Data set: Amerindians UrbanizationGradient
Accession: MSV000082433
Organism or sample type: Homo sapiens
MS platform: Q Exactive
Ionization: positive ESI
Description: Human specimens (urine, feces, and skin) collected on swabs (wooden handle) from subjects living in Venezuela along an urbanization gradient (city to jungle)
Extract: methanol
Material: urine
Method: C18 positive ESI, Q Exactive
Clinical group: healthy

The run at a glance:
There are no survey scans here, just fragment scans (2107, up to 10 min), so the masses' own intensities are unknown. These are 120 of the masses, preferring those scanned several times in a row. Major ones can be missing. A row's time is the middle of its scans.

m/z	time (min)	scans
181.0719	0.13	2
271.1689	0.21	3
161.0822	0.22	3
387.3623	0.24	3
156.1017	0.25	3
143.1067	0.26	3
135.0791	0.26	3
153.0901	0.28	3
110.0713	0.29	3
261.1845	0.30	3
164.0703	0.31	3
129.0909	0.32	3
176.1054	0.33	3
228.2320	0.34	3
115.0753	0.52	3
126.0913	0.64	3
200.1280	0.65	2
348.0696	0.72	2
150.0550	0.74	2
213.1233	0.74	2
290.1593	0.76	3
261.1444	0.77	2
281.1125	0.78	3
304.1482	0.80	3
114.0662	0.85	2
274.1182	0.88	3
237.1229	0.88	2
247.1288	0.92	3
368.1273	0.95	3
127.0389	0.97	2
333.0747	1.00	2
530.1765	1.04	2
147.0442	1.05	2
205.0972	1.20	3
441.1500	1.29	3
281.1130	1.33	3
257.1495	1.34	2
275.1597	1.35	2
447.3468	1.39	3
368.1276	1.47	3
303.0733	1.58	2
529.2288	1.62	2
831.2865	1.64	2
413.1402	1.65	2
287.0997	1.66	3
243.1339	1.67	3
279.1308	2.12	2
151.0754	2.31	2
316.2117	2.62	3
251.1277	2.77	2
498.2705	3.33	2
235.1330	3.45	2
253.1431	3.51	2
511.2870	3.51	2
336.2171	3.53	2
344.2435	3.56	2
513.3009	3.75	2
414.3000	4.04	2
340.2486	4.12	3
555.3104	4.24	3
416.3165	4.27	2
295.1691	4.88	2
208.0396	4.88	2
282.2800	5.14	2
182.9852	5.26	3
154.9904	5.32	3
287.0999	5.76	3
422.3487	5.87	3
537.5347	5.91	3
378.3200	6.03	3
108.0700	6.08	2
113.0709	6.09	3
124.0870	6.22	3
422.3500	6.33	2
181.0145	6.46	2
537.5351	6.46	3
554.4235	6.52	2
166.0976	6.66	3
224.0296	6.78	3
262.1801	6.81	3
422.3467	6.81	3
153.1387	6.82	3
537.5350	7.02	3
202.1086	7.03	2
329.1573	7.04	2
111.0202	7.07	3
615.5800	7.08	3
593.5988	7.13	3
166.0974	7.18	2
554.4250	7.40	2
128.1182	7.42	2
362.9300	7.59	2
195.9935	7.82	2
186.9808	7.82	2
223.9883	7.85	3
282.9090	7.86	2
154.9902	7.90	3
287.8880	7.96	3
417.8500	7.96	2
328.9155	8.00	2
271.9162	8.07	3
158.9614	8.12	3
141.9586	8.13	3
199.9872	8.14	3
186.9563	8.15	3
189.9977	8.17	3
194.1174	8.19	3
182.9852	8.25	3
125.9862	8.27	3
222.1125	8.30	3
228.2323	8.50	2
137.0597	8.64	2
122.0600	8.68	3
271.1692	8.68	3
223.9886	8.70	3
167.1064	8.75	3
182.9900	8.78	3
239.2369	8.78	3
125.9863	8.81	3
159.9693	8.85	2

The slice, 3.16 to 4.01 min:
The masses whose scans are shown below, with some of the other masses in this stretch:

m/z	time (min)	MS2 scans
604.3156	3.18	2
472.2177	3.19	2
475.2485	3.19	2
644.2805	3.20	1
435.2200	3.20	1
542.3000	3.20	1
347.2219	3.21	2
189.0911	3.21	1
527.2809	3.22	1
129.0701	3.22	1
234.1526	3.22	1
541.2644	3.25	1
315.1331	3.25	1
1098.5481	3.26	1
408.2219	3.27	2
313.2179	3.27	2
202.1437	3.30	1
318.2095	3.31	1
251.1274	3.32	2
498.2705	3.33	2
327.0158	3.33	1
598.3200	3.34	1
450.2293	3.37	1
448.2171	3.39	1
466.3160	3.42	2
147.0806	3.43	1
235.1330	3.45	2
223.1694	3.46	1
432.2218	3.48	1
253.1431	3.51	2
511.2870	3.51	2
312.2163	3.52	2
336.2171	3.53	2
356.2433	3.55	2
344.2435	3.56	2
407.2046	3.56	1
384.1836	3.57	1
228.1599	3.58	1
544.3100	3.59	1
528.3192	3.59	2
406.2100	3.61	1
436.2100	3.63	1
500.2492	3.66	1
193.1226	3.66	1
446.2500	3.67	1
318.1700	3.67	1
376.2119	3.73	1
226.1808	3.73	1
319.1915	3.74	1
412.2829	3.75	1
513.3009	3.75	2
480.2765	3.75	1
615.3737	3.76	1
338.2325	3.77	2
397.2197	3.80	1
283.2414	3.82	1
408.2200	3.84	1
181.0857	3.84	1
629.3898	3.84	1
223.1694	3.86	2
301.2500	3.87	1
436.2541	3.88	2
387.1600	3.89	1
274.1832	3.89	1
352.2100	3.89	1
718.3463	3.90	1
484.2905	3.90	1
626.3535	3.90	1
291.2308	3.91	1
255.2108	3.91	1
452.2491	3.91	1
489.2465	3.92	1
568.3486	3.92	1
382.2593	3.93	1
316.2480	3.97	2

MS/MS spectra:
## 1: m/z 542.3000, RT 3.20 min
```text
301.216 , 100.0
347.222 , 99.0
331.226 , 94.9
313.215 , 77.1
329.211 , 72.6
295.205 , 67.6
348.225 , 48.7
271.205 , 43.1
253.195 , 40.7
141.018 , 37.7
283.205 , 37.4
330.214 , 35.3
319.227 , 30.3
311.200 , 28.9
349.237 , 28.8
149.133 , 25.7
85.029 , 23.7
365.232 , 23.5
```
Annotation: Fragments with one fitting formula: 149.133 C11H17+, 85.029 C4H5O2+.

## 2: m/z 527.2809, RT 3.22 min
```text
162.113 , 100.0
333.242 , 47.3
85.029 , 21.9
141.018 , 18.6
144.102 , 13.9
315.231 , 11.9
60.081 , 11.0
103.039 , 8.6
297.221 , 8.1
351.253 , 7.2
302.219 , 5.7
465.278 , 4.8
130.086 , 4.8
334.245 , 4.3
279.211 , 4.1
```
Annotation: Formula candidates: C22H43N2O12+ 0.26. Fragments with one fitting formula: 103.039 C4H7O3+, 85.029 C4H5O2+, 60.081 C3H10N+.

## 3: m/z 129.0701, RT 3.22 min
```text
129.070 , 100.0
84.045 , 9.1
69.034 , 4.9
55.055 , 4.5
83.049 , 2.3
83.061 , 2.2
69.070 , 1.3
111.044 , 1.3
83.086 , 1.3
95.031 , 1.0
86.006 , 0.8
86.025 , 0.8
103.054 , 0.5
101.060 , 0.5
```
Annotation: Ion formula C10H9+; adduct and structure open.

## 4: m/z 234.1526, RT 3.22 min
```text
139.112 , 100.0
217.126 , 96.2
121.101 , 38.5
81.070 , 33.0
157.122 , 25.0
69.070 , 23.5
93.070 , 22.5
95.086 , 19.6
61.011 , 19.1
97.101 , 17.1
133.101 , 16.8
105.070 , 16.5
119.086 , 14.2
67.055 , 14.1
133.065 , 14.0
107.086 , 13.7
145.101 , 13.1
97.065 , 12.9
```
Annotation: Best ion formula, uncertain: C11H24NO2S+. (p = 0.56).
Peak formulas, by exact mass: 61.011 C2H5S+; 67.055 C5H7+; 69.070 C5H9+; 81.070 C6H9+; 93.070 C7H9+; 95.086 C7H11+; 97.065 C6H9O+; 97.101 C7H13+; 105.070 C8H9+; 107.086 C8H11+; 119.086 C9H11+; 121.101 C9H13+; 133.101 C10H13+; 139.112 C9H15O+; 157.122 C9H17O2+ loss of C2H7NS; 217.126 C11H21O2S+ loss of NH3

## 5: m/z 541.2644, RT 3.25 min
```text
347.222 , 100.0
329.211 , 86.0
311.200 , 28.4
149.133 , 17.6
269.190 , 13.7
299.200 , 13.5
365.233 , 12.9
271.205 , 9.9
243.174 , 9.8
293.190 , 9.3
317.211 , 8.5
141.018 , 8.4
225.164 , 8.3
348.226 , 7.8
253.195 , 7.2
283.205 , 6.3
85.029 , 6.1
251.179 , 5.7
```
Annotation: Tentatively CC12CCC(OC3OC(C(=O)O)C(O)C(O)C3O)CC1CCC1C2C(=O)CC2(C)C1CCC2(O)C(=O)CO or a related isomer (C27H40O11, [M+H]+). (p = 0.52). Likely class: Steroids and steroid derivatives.
Ranked candidates for C27H40O11 [M+H]+: CC12CCC(OC3OC(C(=O)O)C(O)C(O)C3O)CC1CCC1C2C(=O)CC2(C)C1CCC2(O)C(=O)CO 33%; CC12CCC(O)CC1CCC1C2C(=O)CC2(C)C1CCC2(O)C(=O)COC1OC(C(=O)O)C(O)C(O)C1O 23%; none of these 44%
Peak formulas, by exact mass: 85.029 C4H5O2+; 141.018 C6H5O4+; 149.133 C11H17+; 225.164 C17H21+; 243.174 C17H23O+; 251.179 C19H23+; 253.195 C19H25+; 269.190 C19H25O+; 271.205 C19H27O+; 283.205 C20H27O+; 293.190 C21H25O+; 299.200 C20H27O2+; 311.200 C21H27O2+; 317.211 C20H29O3+; 329.211 C21H29O3+; 347.222 C21H31O4+; 365.233 C21H33O5+

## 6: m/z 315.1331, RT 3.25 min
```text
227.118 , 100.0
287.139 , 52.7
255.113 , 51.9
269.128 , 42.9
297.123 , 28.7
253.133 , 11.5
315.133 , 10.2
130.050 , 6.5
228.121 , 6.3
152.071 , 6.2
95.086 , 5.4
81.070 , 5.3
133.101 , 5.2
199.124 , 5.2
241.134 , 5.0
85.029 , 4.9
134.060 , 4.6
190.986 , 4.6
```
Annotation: C17H19N2O4+; most likely C17H18N2O4 as [M+H]+. No structure assigned. (p = 0.79).
Ranked candidates for C17H18N2O4 [M+H]+: C=CC1=C(C)C(=O)NC1=Cc1[nH]c(C=O)c(CCC(=O)O)c1C 27%; C=CC1=C(C)C(=Cc2[nH]c(C=O)c(CCC(=O)O)c2C)NC1=O 6%; none of these 67%
Peak formulas, by exact mass: 81.070 C6H9+; 85.029 C4H5O2+; 95.086 C7H11+; 130.050 C5H8NO3+; 133.101 C10H13+; 134.060 C8H8NO+; 152.071 C8H10NO2+; 199.124 C13H15N2+; 227.118 C14H15N2O+ loss of C3H4O3; 241.134 C15H17N2O+ loss of C2H2O3; 253.133 C16H17N2O+ loss of CH2O3; 255.113 C15H15N2O2+ loss of C2H4O2; 269.128 C16H17N2O2+ loss of CH2O2; 287.139 C16H19N2O3+ loss of CO; 297.123 C17H17N2O3+ loss of H2O; 315.133 C17H19N2O4+ (precursor)

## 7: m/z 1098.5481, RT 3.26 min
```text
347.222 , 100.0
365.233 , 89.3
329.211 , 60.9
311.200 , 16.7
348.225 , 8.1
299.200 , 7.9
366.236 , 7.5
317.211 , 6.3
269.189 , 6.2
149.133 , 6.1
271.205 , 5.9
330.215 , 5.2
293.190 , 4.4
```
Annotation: Comes out with scan 5, and the two masses fit one molecule, C27H40O11, as [M+H]+ there and [2M+NH4]+ here. So this ion is probably C54H84NO22+.
Peak formulas, by exact mass: 149.133 C11H17+; 269.189 C19H25O+; 271.205 C19H27O+; 293.190 C21H25O+; 299.200 C20H27O2+; 311.200 C21H27O2+; 317.211 C20H29O3+; 329.211 C21H29O3+; 347.222 C21H31O4+; 365.233 C21H33O5+

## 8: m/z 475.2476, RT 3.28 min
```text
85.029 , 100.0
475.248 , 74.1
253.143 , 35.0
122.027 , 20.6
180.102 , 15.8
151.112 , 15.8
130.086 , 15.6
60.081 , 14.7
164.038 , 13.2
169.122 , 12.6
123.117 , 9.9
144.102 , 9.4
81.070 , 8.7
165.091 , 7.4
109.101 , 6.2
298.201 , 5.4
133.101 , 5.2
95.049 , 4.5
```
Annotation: C22H39N2O7S+; most likely C22H38N2O7S as [M+H]+. No structure assigned. (p = 0.78).
Ranked candidates for C22H38N2O7S [M+H]+: CCCCCC=CC(CC(=O)OC(CC(=O)[O-])C[N+](C)(C)C)SCC(NC(C)=O)C(=O)O (in silico) 15%; none of these 85%
Peak formulas, by exact mass: 60.081 C3H10N+; 81.070 C6H9+; 85.029 C4H5O2+; 95.049 C6H7O+; 109.101 C8H13+; 122.027 C3H8NO2S+; 123.117 C9H15+; 130.086 C6H12NO2+; 133.101 C10H13+; 144.102 C7H14NO2+; 151.112 C10H15O+; 164.038 C5H10NO3S+; 165.091 C10H13O2+; 169.122 C10H17O2+; 180.102 C10H14NO2+; 253.143 C14H21O4+; 298.201 C16H28NO4+; 475.248 C22H39N2O7S+ (precursor)

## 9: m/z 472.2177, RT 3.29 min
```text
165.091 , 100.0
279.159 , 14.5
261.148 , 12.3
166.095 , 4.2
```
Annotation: Likely alpha-CEHC glucuronide, Cc1c(C)c2c(c(C)c1OC1OC(C(=O)O)C(O)C(O)C1O)CCC(C)(CCC(=O)O)O2 or a close isomer (C22H30O10, [M+NH4]+). (p = 0.86). Likely class: Organooxygen compounds.
Ranked candidates for C22H30O10 [M+NH4]+: alpha-CEHC glucuronide, Cc1c(C)c2c(c(C)c1OC1OC(C(=O)O)C(O)C(O)C1O)CCC(C)(CCC(=O)O)O2 36%; none of these 64%
Peak formulas, by exact mass: 165.091 C10H13O2+; 261.148 C16H21O3+; 279.159 C16H23O4+

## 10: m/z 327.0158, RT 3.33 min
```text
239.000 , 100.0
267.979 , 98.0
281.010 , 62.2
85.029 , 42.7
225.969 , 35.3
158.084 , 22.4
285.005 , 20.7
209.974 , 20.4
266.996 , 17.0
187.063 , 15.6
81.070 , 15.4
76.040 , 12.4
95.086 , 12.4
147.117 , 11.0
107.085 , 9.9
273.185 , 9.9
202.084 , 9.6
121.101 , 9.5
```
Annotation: Neutral losses: C2H2O to 285.005, CH2O2 to 281.010, C2H4O2 to 266.996. Fragments with one fitting formula: 121.101 C9H13+, 107.085 C8H11+, 95.086 C7H11+, 85.029 C4H5O2+, 81.070 C6H9+, 76.040 C2H6NO2+.

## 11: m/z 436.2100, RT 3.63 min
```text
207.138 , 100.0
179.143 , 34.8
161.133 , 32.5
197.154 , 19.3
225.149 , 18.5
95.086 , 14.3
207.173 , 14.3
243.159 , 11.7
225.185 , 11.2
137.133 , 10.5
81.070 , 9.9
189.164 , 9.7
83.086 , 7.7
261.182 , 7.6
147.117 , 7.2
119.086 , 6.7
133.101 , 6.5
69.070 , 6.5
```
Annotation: Fragments with one fitting formula: 161.133 C12H17+, 147.117 C11H15+, 137.133 C10H17+, 133.101 C10H13+, 119.086 C9H11+, 95.086 C7H11+, 83.086 C6H11+, 81.070 C6H9+, 69.070 C5H9+.

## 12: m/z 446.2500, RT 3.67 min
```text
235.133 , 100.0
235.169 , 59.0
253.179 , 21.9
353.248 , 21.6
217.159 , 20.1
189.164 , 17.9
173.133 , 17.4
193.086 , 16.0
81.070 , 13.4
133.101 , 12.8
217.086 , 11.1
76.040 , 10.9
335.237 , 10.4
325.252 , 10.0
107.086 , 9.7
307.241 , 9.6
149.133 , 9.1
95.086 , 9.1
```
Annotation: Fragments with one fitting formula: 173.133 C13H17+, 149.133 C11H17+, 133.101 C10H13+, 107.086 C8H11+, 95.086 C7H11+, 81.070 C6H9+, 76.040 C2H6NO2+.

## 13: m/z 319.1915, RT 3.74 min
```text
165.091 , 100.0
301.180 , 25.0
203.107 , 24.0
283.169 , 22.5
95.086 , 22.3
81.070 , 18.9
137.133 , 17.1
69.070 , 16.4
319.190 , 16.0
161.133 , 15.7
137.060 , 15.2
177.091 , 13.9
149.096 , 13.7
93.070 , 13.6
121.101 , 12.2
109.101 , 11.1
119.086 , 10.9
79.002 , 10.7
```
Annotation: C19H27O4+; most likely C19H26O4 as [M+H]+. No structure assigned. (p = 0.82).
Ranked candidates for C19H26O4 [M+H]+: Cc1c(C)c2c(c(C)c1O)C=CC(C)(CCCC(C)C(=O)O)O2 (in silico) 12%; none of these 88%
Peak formulas, by exact mass: 69.070 C5H9+; 81.070 C6H9+; 93.070 C7H9+; 95.086 C7H11+; 109.101 C8H13+; 119.086 C9H11+; 121.101 C9H13+; 137.060 C8H9O2+; 137.133 C10H17+; 149.096 C10H13O+; 161.133 C12H17+; 165.091 C10H13O2+; 177.091 C11H13O2+; 203.107 C13H15O2+; 283.169 C19H23O2+ loss of 2 H2O; 301.180 C19H25O3+ loss of H2O; 319.190 C19H27O4+ (precursor)

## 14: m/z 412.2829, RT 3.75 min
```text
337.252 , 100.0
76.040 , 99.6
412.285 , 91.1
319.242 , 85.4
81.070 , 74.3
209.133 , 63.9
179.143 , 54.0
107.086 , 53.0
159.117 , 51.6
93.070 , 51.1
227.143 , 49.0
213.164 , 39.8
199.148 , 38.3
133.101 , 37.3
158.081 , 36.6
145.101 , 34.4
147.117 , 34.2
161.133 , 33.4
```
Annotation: Level 3: related to the [M+H-2H2O]+ ion of Glycoursodeoxycholic acid, CC(CCC(=O)NCC(=O)O)C1CCC2C3C(O)CC4CC(O)CCC4(C)C3CCC12C, with -H2 (-2.0157 Da). Ion formula C26H38NO3+. The formula is firmer than the structure.
Peak formulas, by exact mass: 76.040 C2H6NO2+; 81.070 C6H9+; 93.070 C7H9+; 107.086 C8H11+; 133.101 C10H13+; 145.101 C11H13+; 147.117 C11H15+; 158.081 C7H12NO3+; 159.117 C12H15+; 161.133 C12H17+; 199.148 C15H19+; 209.133 C16H17+; 213.164 C16H21+; 227.143 C16H19O+; 319.242 C24H31+ loss of C2H7NO3; 337.252 C24H33O+ loss of C2H5NO2; 412.285 C26H38NO3+ (precursor)

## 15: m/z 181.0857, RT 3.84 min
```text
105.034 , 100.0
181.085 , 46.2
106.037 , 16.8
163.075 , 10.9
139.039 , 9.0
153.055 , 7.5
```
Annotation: Ion formula C10H13O3+; adduct and structure open. May be an in-source fragment. (p = 1.00).
Peak formulas, by exact mass: 105.034 C7H5O+ loss of C3H8O2; 139.039 C7H7O3+ loss of C3H6; 153.055 C8H9O3+ loss of C2H4; 163.075 C10H11O2+ loss of H2O; 181.085 C10H13O3+ (precursor)

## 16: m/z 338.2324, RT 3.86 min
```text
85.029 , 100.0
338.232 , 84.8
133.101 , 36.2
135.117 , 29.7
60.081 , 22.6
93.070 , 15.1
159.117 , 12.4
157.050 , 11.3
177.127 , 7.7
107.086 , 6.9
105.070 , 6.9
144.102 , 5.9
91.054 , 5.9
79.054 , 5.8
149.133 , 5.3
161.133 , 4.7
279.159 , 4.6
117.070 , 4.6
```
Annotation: Fragments are those of a acylcarnitine. Mass fits CAR 12:3, C19H31NO4, as [M+H]+.
Peak formulas, by exact mass: 60.081 C3H10N+; 79.054 C6H7+; 85.029 C4H5O2+; 91.054 C7H7+; 93.070 C7H9+; 105.070 C8H9+; 107.086 C8H11+; 117.070 C9H9+; 133.101 C10H13+; 135.117 C10H15+; 144.102 C7H14NO2+; 149.133 C11H17+; 157.050 C7H9O4+; 159.117 C12H15+; 161.133 C12H17+; 177.127 C12H17O+; 279.159 C16H23O4+ loss of C3H9N; 338.232 C19H32NO4+ (precursor)

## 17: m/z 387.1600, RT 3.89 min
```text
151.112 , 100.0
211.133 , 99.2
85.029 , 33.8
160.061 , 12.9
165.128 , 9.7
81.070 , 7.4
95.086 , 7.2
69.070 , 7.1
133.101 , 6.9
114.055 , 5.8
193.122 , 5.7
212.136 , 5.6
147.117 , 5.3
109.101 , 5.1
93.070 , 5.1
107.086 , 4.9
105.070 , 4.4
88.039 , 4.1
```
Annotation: Formula candidates: C13H27N2O11+ 0.31. Fragments with one fitting formula: 151.112 C10H15O+, 147.117 C11H15+, 133.101 C10H13+, 114.055 C5H8NO2+, 109.101 C8H13+, 95.086 C7H11+, 93.070 C7H9+, 85.029 C4H5O2+, 81.070 C6H9+, 69.070 C5H9+.

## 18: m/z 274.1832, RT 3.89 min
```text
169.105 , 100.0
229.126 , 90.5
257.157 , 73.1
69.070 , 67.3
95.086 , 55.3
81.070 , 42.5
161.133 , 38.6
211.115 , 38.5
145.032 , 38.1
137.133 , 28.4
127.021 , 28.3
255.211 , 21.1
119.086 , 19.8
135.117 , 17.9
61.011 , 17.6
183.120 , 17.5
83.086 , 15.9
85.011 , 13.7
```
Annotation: Ion formula C14H28NO2S+; adduct and structure open. (p = 0.93).
Peak formulas, by exact mass: 61.011 C2H5S+; 69.070 C5H9+; 81.070 C6H9+; 83.086 C6H11+; 85.011 C4H5S+; 95.086 C7H11+; 119.086 C9H11+; 127.021 C6H7OS+; 135.117 C10H15+; 137.133 C10H17+; 145.032 C6H9O2S+; 161.133 C12H17+; 169.105 C10H17S+; 183.120 C11H19S+ loss of C3H9NO2; 211.115 C12H19OS+; 229.126 C12H21O2S+ loss of C2H7N; 257.157 C14H25O2S+ loss of NH3

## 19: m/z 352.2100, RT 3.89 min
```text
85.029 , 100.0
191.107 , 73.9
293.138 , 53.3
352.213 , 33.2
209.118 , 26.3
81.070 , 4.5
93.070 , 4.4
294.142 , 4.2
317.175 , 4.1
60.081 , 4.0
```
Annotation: Ion formula C19H30NO5+; adduct and structure open. (p = 0.98).
Peak formulas, by exact mass: 60.081 C3H10N+; 81.070 C6H9+; 85.029 C4H5O2+; 93.070 C7H9+; 191.107 C12H15O2+; 209.118 C12H17O3+; 293.138 C16H21O5+ loss of C3H9N; 317.175 C19H25O4+ loss of H2O + NH3; 352.213 C19H30NO5+ (precursor)

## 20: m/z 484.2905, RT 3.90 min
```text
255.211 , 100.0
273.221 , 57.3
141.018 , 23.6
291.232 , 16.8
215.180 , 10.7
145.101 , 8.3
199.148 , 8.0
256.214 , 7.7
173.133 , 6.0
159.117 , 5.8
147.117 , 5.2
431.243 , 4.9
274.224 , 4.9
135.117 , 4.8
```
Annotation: Likely Androsterone glucuronide, CC12CCC3C(CCC4CC(OC5OC(C(=O)O)C(O)C(O)C5O)CCC43C)C1CCC2=O or a close isomer (C25H38O8, [M+NH4]+). (p = 0.75). Likely class: Steroids and steroid derivatives.
Peak formulas, by exact mass: 135.117 C10H15+; 141.018 C6H5O4+; 145.101 C11H13+; 147.117 C11H15+; 159.117 C12H15+; 173.133 C13H17+; 199.148 C15H19+; 215.180 C16H23+; 255.211 C19H27+; 273.221 C19H29O+; 291.232 C19H31O2+; 431.243 C25H35O6+ loss of 2 H2O + NH3

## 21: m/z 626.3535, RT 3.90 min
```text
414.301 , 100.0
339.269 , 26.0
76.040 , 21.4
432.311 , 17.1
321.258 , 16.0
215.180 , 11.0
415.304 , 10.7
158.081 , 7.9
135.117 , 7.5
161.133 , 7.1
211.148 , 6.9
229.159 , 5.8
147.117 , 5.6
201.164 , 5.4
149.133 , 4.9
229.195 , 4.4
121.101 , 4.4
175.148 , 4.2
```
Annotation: C32H52NO11+; most likely C32H51NO11 as [M+H]+. No structure assigned. (p = 0.97). Likely class: Steroids and steroid derivatives.
Ranked candidates for C32H51NO11 [M+H]+: Glycochenodeoxycholic acid 3-glucuronide, CC(CCC(=O)NCC(=O)O)C1CCC2C3C(O)CC4CC(OC5OC(C(=O)O)C(O)C(O)C5O)CCC4(C)C3CCC12C 17%; CC(CCC(=O)NCC(=O)O)C1CCC2C3CCC4CC(OC5OC(C(=O)O)C(O)C(O)C5O)CCC4(C)C3CC(O)C12C (in silico) 12%; none of these 71%
Peak formulas, by exact mass: 76.040 C2H6NO2+; 121.101 C9H13+; 135.117 C10H15+; 147.117 C11H15+; 149.133 C11H17+; 158.081 C7H12NO3+; 161.133 C12H17+; 175.148 C13H19+; 201.164 C15H21+; 211.148 C16H19+; 215.180 C16H23+; 229.159 C16H21O+; 229.195 C17H25+; 321.258 C24H33+; 339.269 C24H35O+; 414.301 C26H40NO3+; 432.311 C26H42NO4+

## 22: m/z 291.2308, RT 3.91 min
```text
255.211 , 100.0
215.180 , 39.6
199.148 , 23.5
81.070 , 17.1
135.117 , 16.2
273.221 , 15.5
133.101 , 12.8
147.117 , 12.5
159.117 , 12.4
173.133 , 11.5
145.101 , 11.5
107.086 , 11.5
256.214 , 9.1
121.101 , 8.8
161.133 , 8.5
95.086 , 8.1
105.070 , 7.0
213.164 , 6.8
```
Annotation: Ion formula C19H31O2+; adduct and structure open. (p = 1.00). Likely class: Steroids and steroid derivatives.
Peak formulas, by exact mass: 81.070 C6H9+; 95.086 C7H11+; 105.070 C8H9+; 107.086 C8H11+; 121.101 C9H13+; 133.101 C10H13+; 135.117 C10H15+; 145.101 C11H13+; 147.117 C11H15+; 159.117 C12H15+; 161.133 C12H17+; 173.133 C13H17+; 213.164 C16H21+; 215.180 C16H23+ loss of C3H8O2; 255.211 C19H27+ loss of 2 H2O; 273.221 C19H29O+ loss of H2O

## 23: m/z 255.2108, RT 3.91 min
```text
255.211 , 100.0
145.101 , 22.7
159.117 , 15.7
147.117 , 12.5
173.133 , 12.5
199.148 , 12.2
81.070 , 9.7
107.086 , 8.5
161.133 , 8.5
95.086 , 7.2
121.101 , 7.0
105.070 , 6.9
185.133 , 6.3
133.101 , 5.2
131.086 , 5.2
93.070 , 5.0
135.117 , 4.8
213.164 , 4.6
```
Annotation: Ion formula C19H27+; adduct and structure open. (p = 1.00). Likely class: Steroids and steroid derivatives.
Peak formulas, by exact mass: 81.070 C6H9+; 93.070 C7H9+; 95.086 C7H11+; 105.070 C8H9+; 107.086 C8H11+; 121.101 C9H13+; 131.086 C10H11+; 133.101 C10H13+; 135.117 C10H15+; 145.101 C11H13+; 147.117 C11H15+; 159.117 C12H15+ loss of C7H12; 161.133 C12H17+ loss of C7H10; 173.133 C13H17+ loss of C6H10; 185.133 C14H17+ loss of C5H10; 199.148 C15H19+ loss of C4H8; 213.164 C16H21+ loss of C3H6; 255.211 C19H27+ (precursor)

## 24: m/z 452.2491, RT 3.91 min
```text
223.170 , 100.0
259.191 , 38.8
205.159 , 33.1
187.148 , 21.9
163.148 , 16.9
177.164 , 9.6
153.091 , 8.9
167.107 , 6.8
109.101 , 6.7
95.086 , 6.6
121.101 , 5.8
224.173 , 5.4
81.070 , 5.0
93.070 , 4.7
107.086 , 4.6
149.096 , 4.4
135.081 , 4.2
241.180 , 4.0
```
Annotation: C20H38NO10+; most likely C20H34O10 as [M+NH4]+. No structure assigned. (p = 0.99). Likely class: Fatty Acyls.
Peak formulas, by exact mass: 81.070 C6H9+; 93.070 C7H9+; 95.086 C7H11+; 107.086 C8H11+; 109.101 C8H13+; 121.101 C9H13+; 135.081 C9H11O+; 149.096 C10H13O+; 153.091 C9H13O2+; 163.148 C12H19+; 167.107 C10H15O2+; 177.164 C13H21+; 187.148 C14H19+; 205.159 C14H21O+; 223.170 C14H23O2+; 241.180 C14H25O3+; 259.191 C14H27O4+

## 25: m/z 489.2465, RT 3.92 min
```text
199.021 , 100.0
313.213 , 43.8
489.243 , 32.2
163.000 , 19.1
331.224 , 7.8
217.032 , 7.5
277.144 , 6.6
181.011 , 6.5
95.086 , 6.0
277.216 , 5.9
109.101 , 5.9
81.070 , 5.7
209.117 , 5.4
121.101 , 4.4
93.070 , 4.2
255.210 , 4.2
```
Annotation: Appears at about the same time as scan 20, and together they fit one molecule, C25H38O8, as [M+NH4]+ there and [M+Na]+ here. Androsterone glucuronide, CC12CCC3C(CCC4CC(OC5OC(C(=O)O)C(O)C(O)C5O)CCC43C)C1CCC2=O or a close isomer (C25H38O8, [M+Na]+). (p = 0.97). Likely class: Steroids and steroid derivatives.
Ranked candidates for C25H38O8 [M+Na]+: Androsterone glucuronide, CC12CCC3C(CCC4CC(OC5OC(C(=O)O)C(O)C(O)C5O)CCC43C)C1CCC2=O 48%; 5alpha-dihydrotestosterone 17-O-(beta-glucuronate), CC12CCC(=O)CC1CCC1C2CCC2(C)C(OC3OC(C(=O)O)C(O)C(O)C3O)CCC12 5%; none of these 47%
Peak formulas, by exact mass: 81.070 C6H9+; 93.070 C7H9+; 95.086 C7H11+; 109.101 C8H13+; 121.101 C9H13+; 163.000 C6H4NaO4+; 181.011 C6H6NaO5+; 199.021 C6H8NaO6+; 209.117 C12H17O3+; 217.032 C6H10NaO7+; 255.210 C19H27+; 277.144 C16H21O4+; 277.216 C18H29O2+; 313.213 C19H30NaO2+; 331.224 C19H32NaO3+; 489.243 C25H38NaO8+ (precursor)

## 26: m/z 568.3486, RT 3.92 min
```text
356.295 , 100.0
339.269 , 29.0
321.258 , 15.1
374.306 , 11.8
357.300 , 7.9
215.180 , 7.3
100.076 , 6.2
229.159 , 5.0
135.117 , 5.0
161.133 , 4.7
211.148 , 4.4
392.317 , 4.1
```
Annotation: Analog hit: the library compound | CC(CCC(=O)O)C1CCC2C3CCC4CC(OC5OC(C(=O)O)C(O)C(O)C5O)CCC4(C)C3CC(O)C12C | [M+H]+ | delta -0.9840 | +HN -O. Ion C30H50NO9+, neutral C30H49NO9. The scaffold is a hypothesis.
Peak formulas, by exact mass: 135.117 C10H15+; 161.133 C12H17+; 211.148 C16H19+; 215.180 C16H23+; 229.159 C16H21O+; 339.269 C24H35O+; 356.295 C24H38NO+

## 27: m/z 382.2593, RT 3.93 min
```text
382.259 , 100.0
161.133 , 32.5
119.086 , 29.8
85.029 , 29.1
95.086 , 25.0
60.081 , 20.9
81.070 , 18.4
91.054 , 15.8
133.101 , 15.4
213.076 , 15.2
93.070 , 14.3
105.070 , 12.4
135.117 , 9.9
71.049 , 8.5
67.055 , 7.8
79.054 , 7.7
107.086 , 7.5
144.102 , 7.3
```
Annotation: [M+H]+ of CAR 14:3;O, C21H35NO5 (rule-based lipid annotation).
Peak formulas, by exact mass: 60.081 C3H10N+; 67.055 C5H7+; 71.049 C4H7O+; 79.054 C6H7+; 81.070 C6H9+; 85.029 C4H5O2+; 91.054 C7H7+; 93.070 C7H9+; 95.086 C7H11+; 105.070 C8H9+; 107.086 C8H11+; 119.086 C9H11+; 133.101 C10H13+; 135.117 C10H15+; 144.102 C7H14NO2+; 161.133 C12H17+; 213.076 C10H13O5+; 382.259 C21H36NO5+ (precursor)

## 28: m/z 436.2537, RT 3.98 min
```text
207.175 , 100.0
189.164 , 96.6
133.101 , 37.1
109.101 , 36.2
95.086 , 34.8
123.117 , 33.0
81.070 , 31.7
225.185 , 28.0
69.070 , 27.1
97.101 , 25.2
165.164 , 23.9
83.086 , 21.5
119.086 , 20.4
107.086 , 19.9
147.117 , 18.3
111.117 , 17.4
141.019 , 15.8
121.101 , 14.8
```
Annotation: C20H38NO9+; most likely C20H34O9 as [M+NH4]+. No structure assigned. (p = 0.95).
Peak formulas, by exact mass: 69.070 C5H9+; 81.070 C6H9+; 83.086 C6H11+; 95.086 C7H11+; 97.101 C7H13+; 107.086 C8H11+; 109.101 C8H13+; 111.117 C8H15+; 119.086 C9H11+; 121.101 C9H13+; 123.117 C9H15+; 133.101 C10H13+; 141.019 C6H5O4+; 147.117 C11H15+; 165.164 C12H21+; 189.164 C14H21+; 207.175 C14H23O+; 225.185 C14H25O2+

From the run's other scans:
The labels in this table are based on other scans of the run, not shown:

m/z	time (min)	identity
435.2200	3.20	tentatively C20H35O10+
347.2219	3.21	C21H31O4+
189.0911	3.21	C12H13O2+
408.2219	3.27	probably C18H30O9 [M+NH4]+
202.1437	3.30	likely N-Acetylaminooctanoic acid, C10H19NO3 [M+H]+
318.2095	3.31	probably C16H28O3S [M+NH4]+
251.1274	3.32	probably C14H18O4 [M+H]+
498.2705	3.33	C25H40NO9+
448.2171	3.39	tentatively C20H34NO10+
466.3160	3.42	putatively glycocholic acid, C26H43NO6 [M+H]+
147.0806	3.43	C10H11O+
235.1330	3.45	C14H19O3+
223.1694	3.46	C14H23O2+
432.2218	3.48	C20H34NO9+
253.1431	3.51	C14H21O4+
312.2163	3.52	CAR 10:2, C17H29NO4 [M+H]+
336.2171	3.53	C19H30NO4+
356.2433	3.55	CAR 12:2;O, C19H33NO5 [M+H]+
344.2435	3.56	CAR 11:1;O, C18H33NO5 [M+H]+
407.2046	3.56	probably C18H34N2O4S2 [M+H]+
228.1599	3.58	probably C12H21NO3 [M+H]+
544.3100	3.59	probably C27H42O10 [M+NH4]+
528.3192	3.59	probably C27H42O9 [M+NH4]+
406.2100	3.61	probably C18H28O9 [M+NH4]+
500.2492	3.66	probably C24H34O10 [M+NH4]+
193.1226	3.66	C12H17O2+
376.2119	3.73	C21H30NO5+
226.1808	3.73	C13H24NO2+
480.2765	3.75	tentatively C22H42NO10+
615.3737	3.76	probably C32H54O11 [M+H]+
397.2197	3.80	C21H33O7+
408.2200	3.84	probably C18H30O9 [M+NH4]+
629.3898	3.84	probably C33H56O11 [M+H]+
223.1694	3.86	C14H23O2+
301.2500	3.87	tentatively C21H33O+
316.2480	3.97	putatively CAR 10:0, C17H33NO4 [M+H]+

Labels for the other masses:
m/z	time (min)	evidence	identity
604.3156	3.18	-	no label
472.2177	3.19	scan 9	likely alpha-CEHC glucuronide or an isomer, C22H30O10 [M+NH4]+
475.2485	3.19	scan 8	probably C22H38N2O7S [M+H]+
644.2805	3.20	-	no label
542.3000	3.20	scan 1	no label
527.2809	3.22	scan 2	no label
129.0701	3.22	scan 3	probably C10H9+
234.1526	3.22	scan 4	tentatively C11H24NO2S+
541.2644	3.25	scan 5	tentatively CC12CCC(OC3OC(C(=O)O)C(O)C(O)C3O)CC1CCC1C2C(=O)CC2(C)C1CCC2(O)C(=O)CO or an isomer, C27H40O11 [M+H]+
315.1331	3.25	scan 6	probably C17H18N2O4 [M+H]+
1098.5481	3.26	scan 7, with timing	probably [2M+NH4]+ of the molecule that gives 541.2644 (C27H40O11)
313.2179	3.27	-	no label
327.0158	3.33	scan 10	no label
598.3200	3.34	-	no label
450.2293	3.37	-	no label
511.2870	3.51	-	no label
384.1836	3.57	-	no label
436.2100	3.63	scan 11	no label
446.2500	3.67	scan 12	no label
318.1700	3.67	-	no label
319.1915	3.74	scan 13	probably C19H26O4 [M+H]+
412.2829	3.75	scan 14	C26H38NO3+
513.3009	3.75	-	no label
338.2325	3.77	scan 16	CAR 12:3, C19H31NO4 [M+H]+
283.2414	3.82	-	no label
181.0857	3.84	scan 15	C10H13O3+
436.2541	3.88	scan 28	probably C20H34O9 [M+NH4]+
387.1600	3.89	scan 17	no label
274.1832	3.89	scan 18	C14H28NO2S+
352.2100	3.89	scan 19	C19H30NO5+
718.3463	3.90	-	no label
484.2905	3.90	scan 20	likely Androsterone glucuronide or an isomer, C25H38O8 [M+NH4]+
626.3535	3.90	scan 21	probably C32H51NO11 [M+H]+
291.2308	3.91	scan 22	C19H31O2+
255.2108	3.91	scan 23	C19H27+
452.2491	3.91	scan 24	probably C20H34O10 [M+NH4]+
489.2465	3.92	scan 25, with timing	probably [M+Na]+ of the molecule that gives 484.2905 (likely Androsterone glucuronide or an isomer)
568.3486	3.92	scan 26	probably C30H49NO9 [M+H]+
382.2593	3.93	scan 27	CAR 14:3;O, C21H35NO5 [M+H]+

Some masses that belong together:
- At 3.25 min, 2 masses probably come from one molecule, tentatively CC12CCC(OC3OC(C(=O)O)C(O)C(O)C3O)CC1CCC1C2C(=O)CC2(C)C1CCC2(O)C(=O)CO or an isomer (C27H40O11): 541.2644 [M+H]+ and 1098.5481 [2M+NH4]+.
- At 3.90 min, 2 masses probably come from one molecule, likely Androsterone glucuronide or an isomer (C25H38O8): 484.2905 [M+NH4]+ and 489.2465 [M+Na]+.